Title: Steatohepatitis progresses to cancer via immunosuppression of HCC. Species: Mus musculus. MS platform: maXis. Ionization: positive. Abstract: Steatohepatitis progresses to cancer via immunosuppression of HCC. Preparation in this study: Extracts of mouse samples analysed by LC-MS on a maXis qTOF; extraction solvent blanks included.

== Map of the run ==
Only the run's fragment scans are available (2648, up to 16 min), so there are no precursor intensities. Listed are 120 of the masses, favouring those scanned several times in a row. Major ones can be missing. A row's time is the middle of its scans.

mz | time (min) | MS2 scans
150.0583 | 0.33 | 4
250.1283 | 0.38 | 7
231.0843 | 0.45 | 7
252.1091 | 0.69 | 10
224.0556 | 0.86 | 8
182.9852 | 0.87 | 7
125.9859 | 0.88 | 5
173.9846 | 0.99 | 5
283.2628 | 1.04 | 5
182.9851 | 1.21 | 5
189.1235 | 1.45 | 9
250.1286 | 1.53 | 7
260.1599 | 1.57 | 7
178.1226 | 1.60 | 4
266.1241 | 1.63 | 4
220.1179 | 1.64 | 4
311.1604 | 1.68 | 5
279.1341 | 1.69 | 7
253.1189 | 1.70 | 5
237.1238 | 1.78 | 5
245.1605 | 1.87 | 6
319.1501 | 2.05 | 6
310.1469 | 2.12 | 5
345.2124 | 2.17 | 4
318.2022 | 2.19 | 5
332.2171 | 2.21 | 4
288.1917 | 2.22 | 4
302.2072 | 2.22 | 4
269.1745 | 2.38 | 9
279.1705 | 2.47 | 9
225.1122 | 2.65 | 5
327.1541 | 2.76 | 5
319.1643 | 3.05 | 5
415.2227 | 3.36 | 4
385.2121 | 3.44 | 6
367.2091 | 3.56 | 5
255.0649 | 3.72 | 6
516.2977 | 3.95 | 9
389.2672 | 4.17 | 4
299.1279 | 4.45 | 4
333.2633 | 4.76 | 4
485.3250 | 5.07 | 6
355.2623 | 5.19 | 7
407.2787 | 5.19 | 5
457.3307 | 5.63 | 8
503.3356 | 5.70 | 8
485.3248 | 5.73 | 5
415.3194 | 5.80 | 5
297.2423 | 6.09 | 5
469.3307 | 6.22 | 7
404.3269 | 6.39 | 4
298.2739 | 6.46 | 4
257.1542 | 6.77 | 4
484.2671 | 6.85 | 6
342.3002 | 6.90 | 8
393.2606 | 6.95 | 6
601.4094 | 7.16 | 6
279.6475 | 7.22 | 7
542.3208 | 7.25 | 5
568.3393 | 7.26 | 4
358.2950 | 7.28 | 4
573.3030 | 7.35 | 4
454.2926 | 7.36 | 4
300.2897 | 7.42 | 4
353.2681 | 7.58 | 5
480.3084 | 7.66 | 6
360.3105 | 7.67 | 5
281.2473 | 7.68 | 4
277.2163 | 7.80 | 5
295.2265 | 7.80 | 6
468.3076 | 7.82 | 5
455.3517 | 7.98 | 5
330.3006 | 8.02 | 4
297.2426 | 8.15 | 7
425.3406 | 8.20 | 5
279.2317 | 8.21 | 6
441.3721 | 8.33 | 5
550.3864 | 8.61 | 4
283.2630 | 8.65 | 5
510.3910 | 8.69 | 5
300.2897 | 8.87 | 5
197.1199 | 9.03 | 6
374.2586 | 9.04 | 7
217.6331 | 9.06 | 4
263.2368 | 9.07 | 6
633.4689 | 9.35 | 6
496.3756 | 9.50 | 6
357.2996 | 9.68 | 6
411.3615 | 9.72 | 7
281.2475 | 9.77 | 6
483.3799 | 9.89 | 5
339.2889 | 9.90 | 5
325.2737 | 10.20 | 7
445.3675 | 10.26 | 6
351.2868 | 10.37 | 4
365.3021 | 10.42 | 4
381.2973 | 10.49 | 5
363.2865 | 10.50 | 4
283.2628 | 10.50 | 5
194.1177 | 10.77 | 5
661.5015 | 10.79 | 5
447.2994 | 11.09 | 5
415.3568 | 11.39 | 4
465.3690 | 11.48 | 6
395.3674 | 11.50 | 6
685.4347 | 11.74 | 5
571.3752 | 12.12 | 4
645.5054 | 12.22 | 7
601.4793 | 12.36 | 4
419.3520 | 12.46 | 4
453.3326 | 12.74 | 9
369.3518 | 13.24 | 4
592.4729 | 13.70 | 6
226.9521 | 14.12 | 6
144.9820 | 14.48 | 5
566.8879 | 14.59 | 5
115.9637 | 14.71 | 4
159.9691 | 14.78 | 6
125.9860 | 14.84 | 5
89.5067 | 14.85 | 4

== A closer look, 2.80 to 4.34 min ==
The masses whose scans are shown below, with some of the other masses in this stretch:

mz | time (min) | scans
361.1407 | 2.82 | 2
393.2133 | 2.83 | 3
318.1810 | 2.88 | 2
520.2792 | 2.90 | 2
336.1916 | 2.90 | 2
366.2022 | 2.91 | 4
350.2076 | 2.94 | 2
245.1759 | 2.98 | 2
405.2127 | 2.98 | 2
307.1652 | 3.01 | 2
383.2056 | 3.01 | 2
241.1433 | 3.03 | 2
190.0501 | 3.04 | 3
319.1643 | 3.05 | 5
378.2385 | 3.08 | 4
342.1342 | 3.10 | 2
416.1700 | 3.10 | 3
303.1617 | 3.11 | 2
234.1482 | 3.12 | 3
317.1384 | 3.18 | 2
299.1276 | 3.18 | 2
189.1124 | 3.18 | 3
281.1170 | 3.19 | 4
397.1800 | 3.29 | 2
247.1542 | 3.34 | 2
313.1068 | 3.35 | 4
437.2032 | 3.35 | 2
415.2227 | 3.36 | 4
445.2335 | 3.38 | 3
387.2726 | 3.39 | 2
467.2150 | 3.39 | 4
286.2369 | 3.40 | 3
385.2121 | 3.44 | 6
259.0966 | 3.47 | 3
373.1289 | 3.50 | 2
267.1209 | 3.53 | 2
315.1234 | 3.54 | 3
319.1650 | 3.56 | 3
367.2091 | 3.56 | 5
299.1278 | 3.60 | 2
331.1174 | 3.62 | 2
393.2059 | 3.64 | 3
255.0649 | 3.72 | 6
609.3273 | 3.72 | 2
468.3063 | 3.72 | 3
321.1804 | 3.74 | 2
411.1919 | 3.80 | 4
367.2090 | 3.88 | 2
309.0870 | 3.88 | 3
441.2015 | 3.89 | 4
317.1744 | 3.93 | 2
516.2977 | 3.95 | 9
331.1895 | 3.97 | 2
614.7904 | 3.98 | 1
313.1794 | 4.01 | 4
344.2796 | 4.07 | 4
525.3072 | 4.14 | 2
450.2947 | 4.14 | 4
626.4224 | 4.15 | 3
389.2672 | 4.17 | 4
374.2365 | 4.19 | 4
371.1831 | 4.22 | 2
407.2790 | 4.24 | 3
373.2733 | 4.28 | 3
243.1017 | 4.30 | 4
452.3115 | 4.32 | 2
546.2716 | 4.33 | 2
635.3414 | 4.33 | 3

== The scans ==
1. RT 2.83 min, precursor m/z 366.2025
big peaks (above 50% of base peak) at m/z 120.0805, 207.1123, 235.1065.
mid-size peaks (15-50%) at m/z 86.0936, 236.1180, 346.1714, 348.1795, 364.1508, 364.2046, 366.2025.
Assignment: Likely formula C18H27N3O5 ([M+H]+, ion C18H28N3O5+).

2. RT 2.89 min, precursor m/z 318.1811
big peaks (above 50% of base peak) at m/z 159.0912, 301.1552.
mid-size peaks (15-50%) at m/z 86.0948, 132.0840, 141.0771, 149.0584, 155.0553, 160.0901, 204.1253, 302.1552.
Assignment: Precursor loses NH3 to 301.1552. Low-mass fragments fit 159.0912 C10H11N2+, 141.0771 C5H9N4O+.

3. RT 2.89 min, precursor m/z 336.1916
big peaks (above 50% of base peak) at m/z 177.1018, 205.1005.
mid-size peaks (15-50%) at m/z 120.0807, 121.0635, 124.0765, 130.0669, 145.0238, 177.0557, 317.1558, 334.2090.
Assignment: Ion formula probably C17H26N3O4+.

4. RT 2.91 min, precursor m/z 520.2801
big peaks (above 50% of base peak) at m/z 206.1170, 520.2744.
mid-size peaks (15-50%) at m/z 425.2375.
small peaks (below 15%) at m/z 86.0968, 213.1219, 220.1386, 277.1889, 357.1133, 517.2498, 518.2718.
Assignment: Low-mass fragments fit 86.0968 C5H12N+.

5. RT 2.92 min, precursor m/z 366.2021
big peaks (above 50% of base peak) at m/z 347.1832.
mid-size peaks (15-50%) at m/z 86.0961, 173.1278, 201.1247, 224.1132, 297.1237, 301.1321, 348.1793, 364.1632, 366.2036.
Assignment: Ion formula probably C18H28N3O5+.

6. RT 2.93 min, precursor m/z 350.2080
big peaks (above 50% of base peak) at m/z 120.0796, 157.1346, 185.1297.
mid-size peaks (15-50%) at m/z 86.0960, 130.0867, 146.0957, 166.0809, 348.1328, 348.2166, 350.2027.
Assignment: The ion is C18H28N3O4+. A better scan would help confirm this.

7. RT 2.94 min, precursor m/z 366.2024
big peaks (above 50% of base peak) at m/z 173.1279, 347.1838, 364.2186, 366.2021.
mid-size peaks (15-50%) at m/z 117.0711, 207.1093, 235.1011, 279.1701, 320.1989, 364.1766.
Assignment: The ion is C18H28N3O5+. A better scan would help confirm this.

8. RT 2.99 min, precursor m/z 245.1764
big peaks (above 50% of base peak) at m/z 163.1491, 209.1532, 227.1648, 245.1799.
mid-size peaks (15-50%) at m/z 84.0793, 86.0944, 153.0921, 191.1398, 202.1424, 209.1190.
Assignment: Precursor loses H2O to 227.1648.

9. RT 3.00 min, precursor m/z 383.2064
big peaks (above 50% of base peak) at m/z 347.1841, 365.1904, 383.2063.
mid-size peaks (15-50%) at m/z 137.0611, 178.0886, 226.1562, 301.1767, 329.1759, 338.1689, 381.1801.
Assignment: Ion formula probably C20H31O7+. Much of the strong signal is not assigned to this ion.

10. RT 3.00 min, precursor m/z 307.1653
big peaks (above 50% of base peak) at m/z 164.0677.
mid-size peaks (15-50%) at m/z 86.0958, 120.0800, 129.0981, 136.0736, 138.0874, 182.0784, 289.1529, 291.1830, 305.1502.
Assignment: Ion formula probably C16H23N2O4+. Much of the strong signal is not assigned to this ion.

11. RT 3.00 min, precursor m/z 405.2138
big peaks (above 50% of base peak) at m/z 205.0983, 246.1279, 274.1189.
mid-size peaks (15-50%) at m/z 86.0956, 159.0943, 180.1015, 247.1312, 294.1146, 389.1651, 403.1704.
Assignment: Ion formula probably C20H29N4O5+. The call may need more than this one scan.

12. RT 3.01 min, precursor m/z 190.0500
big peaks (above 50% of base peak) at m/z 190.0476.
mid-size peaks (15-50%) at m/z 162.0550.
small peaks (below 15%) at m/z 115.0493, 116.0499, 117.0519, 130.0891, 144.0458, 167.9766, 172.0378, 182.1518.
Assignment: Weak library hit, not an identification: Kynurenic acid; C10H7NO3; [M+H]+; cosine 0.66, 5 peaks. Formula candidates: C10H8NO3+, score 0.76. The first would be C10H7NO3 as [M+H]+. Under C10H8NO3+: peaks explained: 162.0550 C9H8NO2+, 116.0499 C8H6N+. Precursor loses CO to 162.0550.

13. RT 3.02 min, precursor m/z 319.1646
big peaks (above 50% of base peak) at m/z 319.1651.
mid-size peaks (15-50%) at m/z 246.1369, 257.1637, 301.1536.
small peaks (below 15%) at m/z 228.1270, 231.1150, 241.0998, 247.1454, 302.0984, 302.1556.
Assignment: Ion formula probably C17H23N2O4+.

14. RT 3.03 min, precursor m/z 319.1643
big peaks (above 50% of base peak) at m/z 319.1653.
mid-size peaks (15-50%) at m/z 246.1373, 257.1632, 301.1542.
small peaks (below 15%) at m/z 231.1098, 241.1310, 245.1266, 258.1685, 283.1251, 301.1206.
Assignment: Ion formula probably C17H23N2O4+.

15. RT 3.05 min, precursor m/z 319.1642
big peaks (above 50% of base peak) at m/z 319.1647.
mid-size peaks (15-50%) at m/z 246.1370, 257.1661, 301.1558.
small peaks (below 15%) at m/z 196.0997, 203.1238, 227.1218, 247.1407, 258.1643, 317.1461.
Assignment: Ion formula probably C17H23N2O4+. A better scan would help confirm this.

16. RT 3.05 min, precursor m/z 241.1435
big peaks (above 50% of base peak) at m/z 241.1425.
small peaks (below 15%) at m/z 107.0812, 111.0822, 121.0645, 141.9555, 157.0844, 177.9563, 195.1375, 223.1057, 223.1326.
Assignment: Ion formula probably C13H21O4+.

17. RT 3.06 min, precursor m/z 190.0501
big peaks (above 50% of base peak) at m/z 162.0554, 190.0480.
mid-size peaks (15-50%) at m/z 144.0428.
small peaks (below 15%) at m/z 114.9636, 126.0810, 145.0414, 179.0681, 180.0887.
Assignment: Likely formula C10H7NO3 ([M+H]+, ion C10H8NO3+). A better scan would help confirm this. (p = 0.90).
Structure candidates for C10H7NO3 [M+H]+, most likely first:
Kynurenic acid, O=C(O)c1cc(=O)c2ccccc2[nH]1 (28%)
8-hydroxy-2-quinolinecarboxylic acid, O=C(O)c1ccc2cccc(O)c2n1 (8%)
other (64%)
Fragment ions:
m/z 190.0480 C10H8NO3+ (precursor)
m/z 162.0554 C9H8NO2+ (loss of CO)

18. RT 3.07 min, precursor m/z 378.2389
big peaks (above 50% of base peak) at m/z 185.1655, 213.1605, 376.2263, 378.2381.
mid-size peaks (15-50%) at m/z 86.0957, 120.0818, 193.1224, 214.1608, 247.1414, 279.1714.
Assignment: Ion formula probably C20H32N3O4+.

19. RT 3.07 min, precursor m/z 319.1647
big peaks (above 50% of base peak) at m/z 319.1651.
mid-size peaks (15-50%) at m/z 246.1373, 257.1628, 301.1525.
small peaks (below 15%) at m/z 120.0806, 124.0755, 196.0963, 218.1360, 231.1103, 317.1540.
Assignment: Ion formula probably C17H23N2O4+.

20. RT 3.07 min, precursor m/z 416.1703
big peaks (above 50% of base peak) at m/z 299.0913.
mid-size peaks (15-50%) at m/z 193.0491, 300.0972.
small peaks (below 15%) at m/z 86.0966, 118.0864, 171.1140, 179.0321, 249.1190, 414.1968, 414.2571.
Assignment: Ion formula probably C22H26NO7+. (p = 0.57).
Fragment ions:
m/z 299.0913 C17H15O5+ (loss of C5H11NO2)
m/z 193.0491 C10H9O4+

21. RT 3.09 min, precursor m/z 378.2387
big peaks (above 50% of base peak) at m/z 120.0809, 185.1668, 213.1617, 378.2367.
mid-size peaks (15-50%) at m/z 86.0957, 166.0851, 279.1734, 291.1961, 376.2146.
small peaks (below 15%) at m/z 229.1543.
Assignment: Ion formula probably C20H32N3O4+.

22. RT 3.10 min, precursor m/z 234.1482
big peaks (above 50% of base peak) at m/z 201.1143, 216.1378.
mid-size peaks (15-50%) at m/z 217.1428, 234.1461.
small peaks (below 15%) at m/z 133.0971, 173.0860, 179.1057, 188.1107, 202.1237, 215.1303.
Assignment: The ion is C14H20NO2+. A better scan would help confirm this. (p = 0.98).
Fragment ions:
m/z 234.1461 C14H20NO2+ (precursor)
m/z 216.1378 C14H18NO+ (loss of H2O)
m/z 201.1143 C13H15NO+•
m/z 179.1057 C11H15O2+ (loss of C3H5N)

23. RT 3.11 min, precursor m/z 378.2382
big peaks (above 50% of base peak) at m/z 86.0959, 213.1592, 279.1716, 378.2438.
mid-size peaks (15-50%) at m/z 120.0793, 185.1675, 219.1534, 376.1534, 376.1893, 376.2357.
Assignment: Formula candidates: C20H32N3O4+, score 0.08. Low-mass fragments fit 86.0959 C5H12N+.

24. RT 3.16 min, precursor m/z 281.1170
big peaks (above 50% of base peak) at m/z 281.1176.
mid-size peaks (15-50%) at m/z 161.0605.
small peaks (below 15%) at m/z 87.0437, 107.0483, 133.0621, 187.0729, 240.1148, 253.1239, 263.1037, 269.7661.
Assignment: The ion is C18H17O3+.

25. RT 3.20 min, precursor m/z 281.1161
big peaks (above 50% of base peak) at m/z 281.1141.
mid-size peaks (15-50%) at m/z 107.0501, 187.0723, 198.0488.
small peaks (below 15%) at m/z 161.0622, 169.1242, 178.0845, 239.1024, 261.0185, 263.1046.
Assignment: Precursor loses H2O to 263.1046.

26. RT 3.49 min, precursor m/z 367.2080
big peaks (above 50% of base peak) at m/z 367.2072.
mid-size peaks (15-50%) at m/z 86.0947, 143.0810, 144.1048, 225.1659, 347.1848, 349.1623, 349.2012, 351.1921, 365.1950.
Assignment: Low-mass fragments fit 143.0810 C6H11N2O2+.

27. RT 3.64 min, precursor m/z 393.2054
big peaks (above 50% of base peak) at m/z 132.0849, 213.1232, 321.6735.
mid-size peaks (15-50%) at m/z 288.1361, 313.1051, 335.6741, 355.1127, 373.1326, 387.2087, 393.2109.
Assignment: Not annotated.

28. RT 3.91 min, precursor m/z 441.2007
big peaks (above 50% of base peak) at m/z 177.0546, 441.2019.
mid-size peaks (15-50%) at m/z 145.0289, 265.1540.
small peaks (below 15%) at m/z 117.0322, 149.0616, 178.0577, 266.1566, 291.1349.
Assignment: Neutral formula C24H28N2O6 ([M+H]+); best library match Diferuloyl putrescine, SMILES COc1cc(C=CC(=O)NCCCCNC(=O)C=Cc2ccc(O)c(OC)c2)ccc1O. Class: Benzenoids / Phenols.
Fragment ions:
m/z 441.2019 C24H29N2O6+ (precursor)
m/z 265.1540 C14H21N2O3+ (*NCCCCNC(=O)C=Cc1ccc(O)c(OC)c1)
m/z 177.0546 C10H9O3+ feruloyl acylium
m/z 145.0289 C9H5O2+

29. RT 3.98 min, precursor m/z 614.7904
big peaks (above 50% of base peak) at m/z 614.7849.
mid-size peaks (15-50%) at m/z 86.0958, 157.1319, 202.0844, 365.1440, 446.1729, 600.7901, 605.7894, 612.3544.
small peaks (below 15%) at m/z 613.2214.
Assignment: Low-mass fragments fit 86.0958 C5H12N+.

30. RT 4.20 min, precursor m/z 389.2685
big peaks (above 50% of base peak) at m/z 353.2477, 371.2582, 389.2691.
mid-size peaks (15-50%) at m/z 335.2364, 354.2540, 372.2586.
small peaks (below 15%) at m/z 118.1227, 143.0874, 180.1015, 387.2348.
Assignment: The ion is C24H37O4+. (p = 1.00). Class: Steroids and steroid derivatives.
Structure candidates for C24H36O4 [M+H]+, most likely first:
3,12-Diketocholanic acid, CC(CCC(=O)O)C1CCC2C3CCC4CC(=O)CCC4(C)C3CC(=O)C12C (25%)
3beta-Hydroxy-11-oxo-5beta-chol-8-en-24-oic Acid, CC(CCC(=O)O)C1CCC2C3=C(C(=O)CC21C)C1(C)CCC(O)CC1CC3 (10%)
3beta-Hydroxy-7-oxochol-5-en-24-oic Acid, CC(CCC(=O)O)C1CCC2C3C(=O)C=C4CC(O)CCC4(C)C3CCC12C (7%)
7alpha-hydroxy-3-oxochol-4-en-24-oate, CC(CCC(=O)O)C1CCC2C3C(O)CC4=CC(=O)CCC4(C)C3CCC12C (6%)
other (52%)
Fragment ions:
m/z 389.2691 C24H37O4+ (precursor)
m/z 371.2582 C24H35O3+ (loss of H2O)
m/z 353.2477 C24H33O2+ (loss of 2 H2O)
m/z 335.2364 C24H31O+ (loss of 3 H2O)

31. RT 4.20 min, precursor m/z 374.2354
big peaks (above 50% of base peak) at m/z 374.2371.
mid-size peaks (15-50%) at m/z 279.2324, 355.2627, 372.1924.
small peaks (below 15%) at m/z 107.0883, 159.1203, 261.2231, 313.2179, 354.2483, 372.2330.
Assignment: No annotation.

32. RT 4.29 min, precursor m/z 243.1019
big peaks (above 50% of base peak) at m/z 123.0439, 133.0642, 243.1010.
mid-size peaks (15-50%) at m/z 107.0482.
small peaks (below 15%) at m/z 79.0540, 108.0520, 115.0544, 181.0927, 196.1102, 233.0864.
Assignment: Putatively Equol (C15H14O3, [M+H]+): Oc1ccc(C2COc3cc(O)ccc3C2)cc1. (Isoflavonoids).
Fragment ions:
m/z 243.1010 C15H15O3+ (precursor)
m/z 133.0642 C9H9O+ (loss of C6H6O2)
m/z 123.0439 C7H7O2+ (loss of C8H8O)
m/z 107.0482 C7H7O+ hydroxybenzyl
m/z 79.0540 C6H7+ (loss of C9H8O3)

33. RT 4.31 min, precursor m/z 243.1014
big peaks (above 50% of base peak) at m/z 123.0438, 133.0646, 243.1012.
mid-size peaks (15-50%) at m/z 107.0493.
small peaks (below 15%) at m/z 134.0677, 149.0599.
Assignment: Putatively Equol (C15H14O3, [M+H]+): Oc1ccc(C2COc3cc(O)ccc3C2)cc1 Stereochemistry is not determined. (Phenylpropanoids and polyketides / Isoflavonoids).
Fragment ions:
m/z 243.1012 C15H15O3+ (precursor)
m/z 149.0599 C9H9O2+ (*C1COc2cc(O)ccc2C1)
m/z 133.0646 C9H9O+ (loss of C6H6O2)
m/z 123.0438 C7H7O2+ (loss of C8H8O)
m/z 107.0493 C7H7O+ hydroxybenzyl

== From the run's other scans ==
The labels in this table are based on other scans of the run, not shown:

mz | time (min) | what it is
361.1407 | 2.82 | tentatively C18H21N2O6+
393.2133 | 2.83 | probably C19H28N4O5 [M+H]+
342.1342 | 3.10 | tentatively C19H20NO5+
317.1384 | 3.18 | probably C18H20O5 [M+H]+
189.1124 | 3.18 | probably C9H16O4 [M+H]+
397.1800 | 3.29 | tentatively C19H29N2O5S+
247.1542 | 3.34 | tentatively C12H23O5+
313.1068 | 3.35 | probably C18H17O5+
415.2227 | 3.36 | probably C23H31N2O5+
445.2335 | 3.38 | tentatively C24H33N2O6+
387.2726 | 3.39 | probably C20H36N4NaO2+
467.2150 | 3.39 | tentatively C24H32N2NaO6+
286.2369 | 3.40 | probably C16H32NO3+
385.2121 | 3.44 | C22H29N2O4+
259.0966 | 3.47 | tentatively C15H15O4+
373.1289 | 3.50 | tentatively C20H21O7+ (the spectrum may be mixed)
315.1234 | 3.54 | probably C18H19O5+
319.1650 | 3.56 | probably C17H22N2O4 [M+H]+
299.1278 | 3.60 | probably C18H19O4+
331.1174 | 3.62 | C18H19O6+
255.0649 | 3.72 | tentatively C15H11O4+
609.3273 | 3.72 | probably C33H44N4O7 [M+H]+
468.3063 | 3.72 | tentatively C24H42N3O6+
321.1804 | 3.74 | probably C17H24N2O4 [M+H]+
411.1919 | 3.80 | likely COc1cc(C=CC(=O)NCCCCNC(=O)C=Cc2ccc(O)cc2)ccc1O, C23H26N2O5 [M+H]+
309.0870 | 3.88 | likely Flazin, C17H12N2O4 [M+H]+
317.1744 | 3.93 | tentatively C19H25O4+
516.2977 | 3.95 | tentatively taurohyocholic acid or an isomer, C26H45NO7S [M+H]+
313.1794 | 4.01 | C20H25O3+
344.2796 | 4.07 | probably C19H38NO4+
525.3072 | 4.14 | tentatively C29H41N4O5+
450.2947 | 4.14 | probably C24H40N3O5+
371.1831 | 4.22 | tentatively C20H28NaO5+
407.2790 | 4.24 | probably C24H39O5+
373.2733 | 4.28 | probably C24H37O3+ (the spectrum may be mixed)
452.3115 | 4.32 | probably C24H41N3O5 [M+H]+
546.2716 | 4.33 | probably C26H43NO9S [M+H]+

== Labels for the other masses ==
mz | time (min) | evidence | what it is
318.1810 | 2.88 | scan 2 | unassigned
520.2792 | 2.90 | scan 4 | unassigned
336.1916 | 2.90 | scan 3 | tentatively C17H26N3O4+
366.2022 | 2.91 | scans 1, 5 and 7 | probably C18H27N3O5 [M+H]+
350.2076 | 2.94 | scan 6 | probably C18H28N3O4+
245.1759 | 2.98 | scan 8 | unassigned
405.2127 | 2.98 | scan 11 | tentatively C20H29N4O5+
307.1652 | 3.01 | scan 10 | tentatively C16H23N2O4+ (the spectrum may be mixed)
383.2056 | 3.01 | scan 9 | tentatively C20H31O7+ (the spectrum may be mixed)
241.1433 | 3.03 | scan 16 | tentatively C13H21O4+
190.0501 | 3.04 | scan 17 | probably C10H7NO3 [M+H]+
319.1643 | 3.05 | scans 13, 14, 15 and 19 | tentatively C17H23N2O4+
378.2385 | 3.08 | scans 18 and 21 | tentatively C20H32N3O4+
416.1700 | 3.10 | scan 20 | tentatively C22H26NO7+
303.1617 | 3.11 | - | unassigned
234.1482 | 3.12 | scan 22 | probably C14H20NO2+
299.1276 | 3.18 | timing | probably [M+H-H2O]+ of the molecule that gives 317.1384 (C18H20O5)
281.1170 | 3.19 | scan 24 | probably C18H17O3+
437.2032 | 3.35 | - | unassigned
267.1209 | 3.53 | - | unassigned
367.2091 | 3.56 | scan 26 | unassigned
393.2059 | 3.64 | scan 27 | unassigned
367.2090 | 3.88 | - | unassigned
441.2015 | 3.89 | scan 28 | putatively Diferuloyl putrescine, C24H28N2O6 [M+H]+
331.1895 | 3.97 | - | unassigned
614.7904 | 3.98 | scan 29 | unassigned
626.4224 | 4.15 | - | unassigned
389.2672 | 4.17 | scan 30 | C24H37O4+
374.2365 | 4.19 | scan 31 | unassigned
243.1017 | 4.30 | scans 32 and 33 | putatively Equol, C15H14O3 [M+H]+
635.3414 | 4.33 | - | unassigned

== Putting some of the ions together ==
- At 3.18 min, 2 masses probably come from one molecule, C18H20O5: 317.1384 [M+H]+ and 299.1276 [M+H-H2O]+.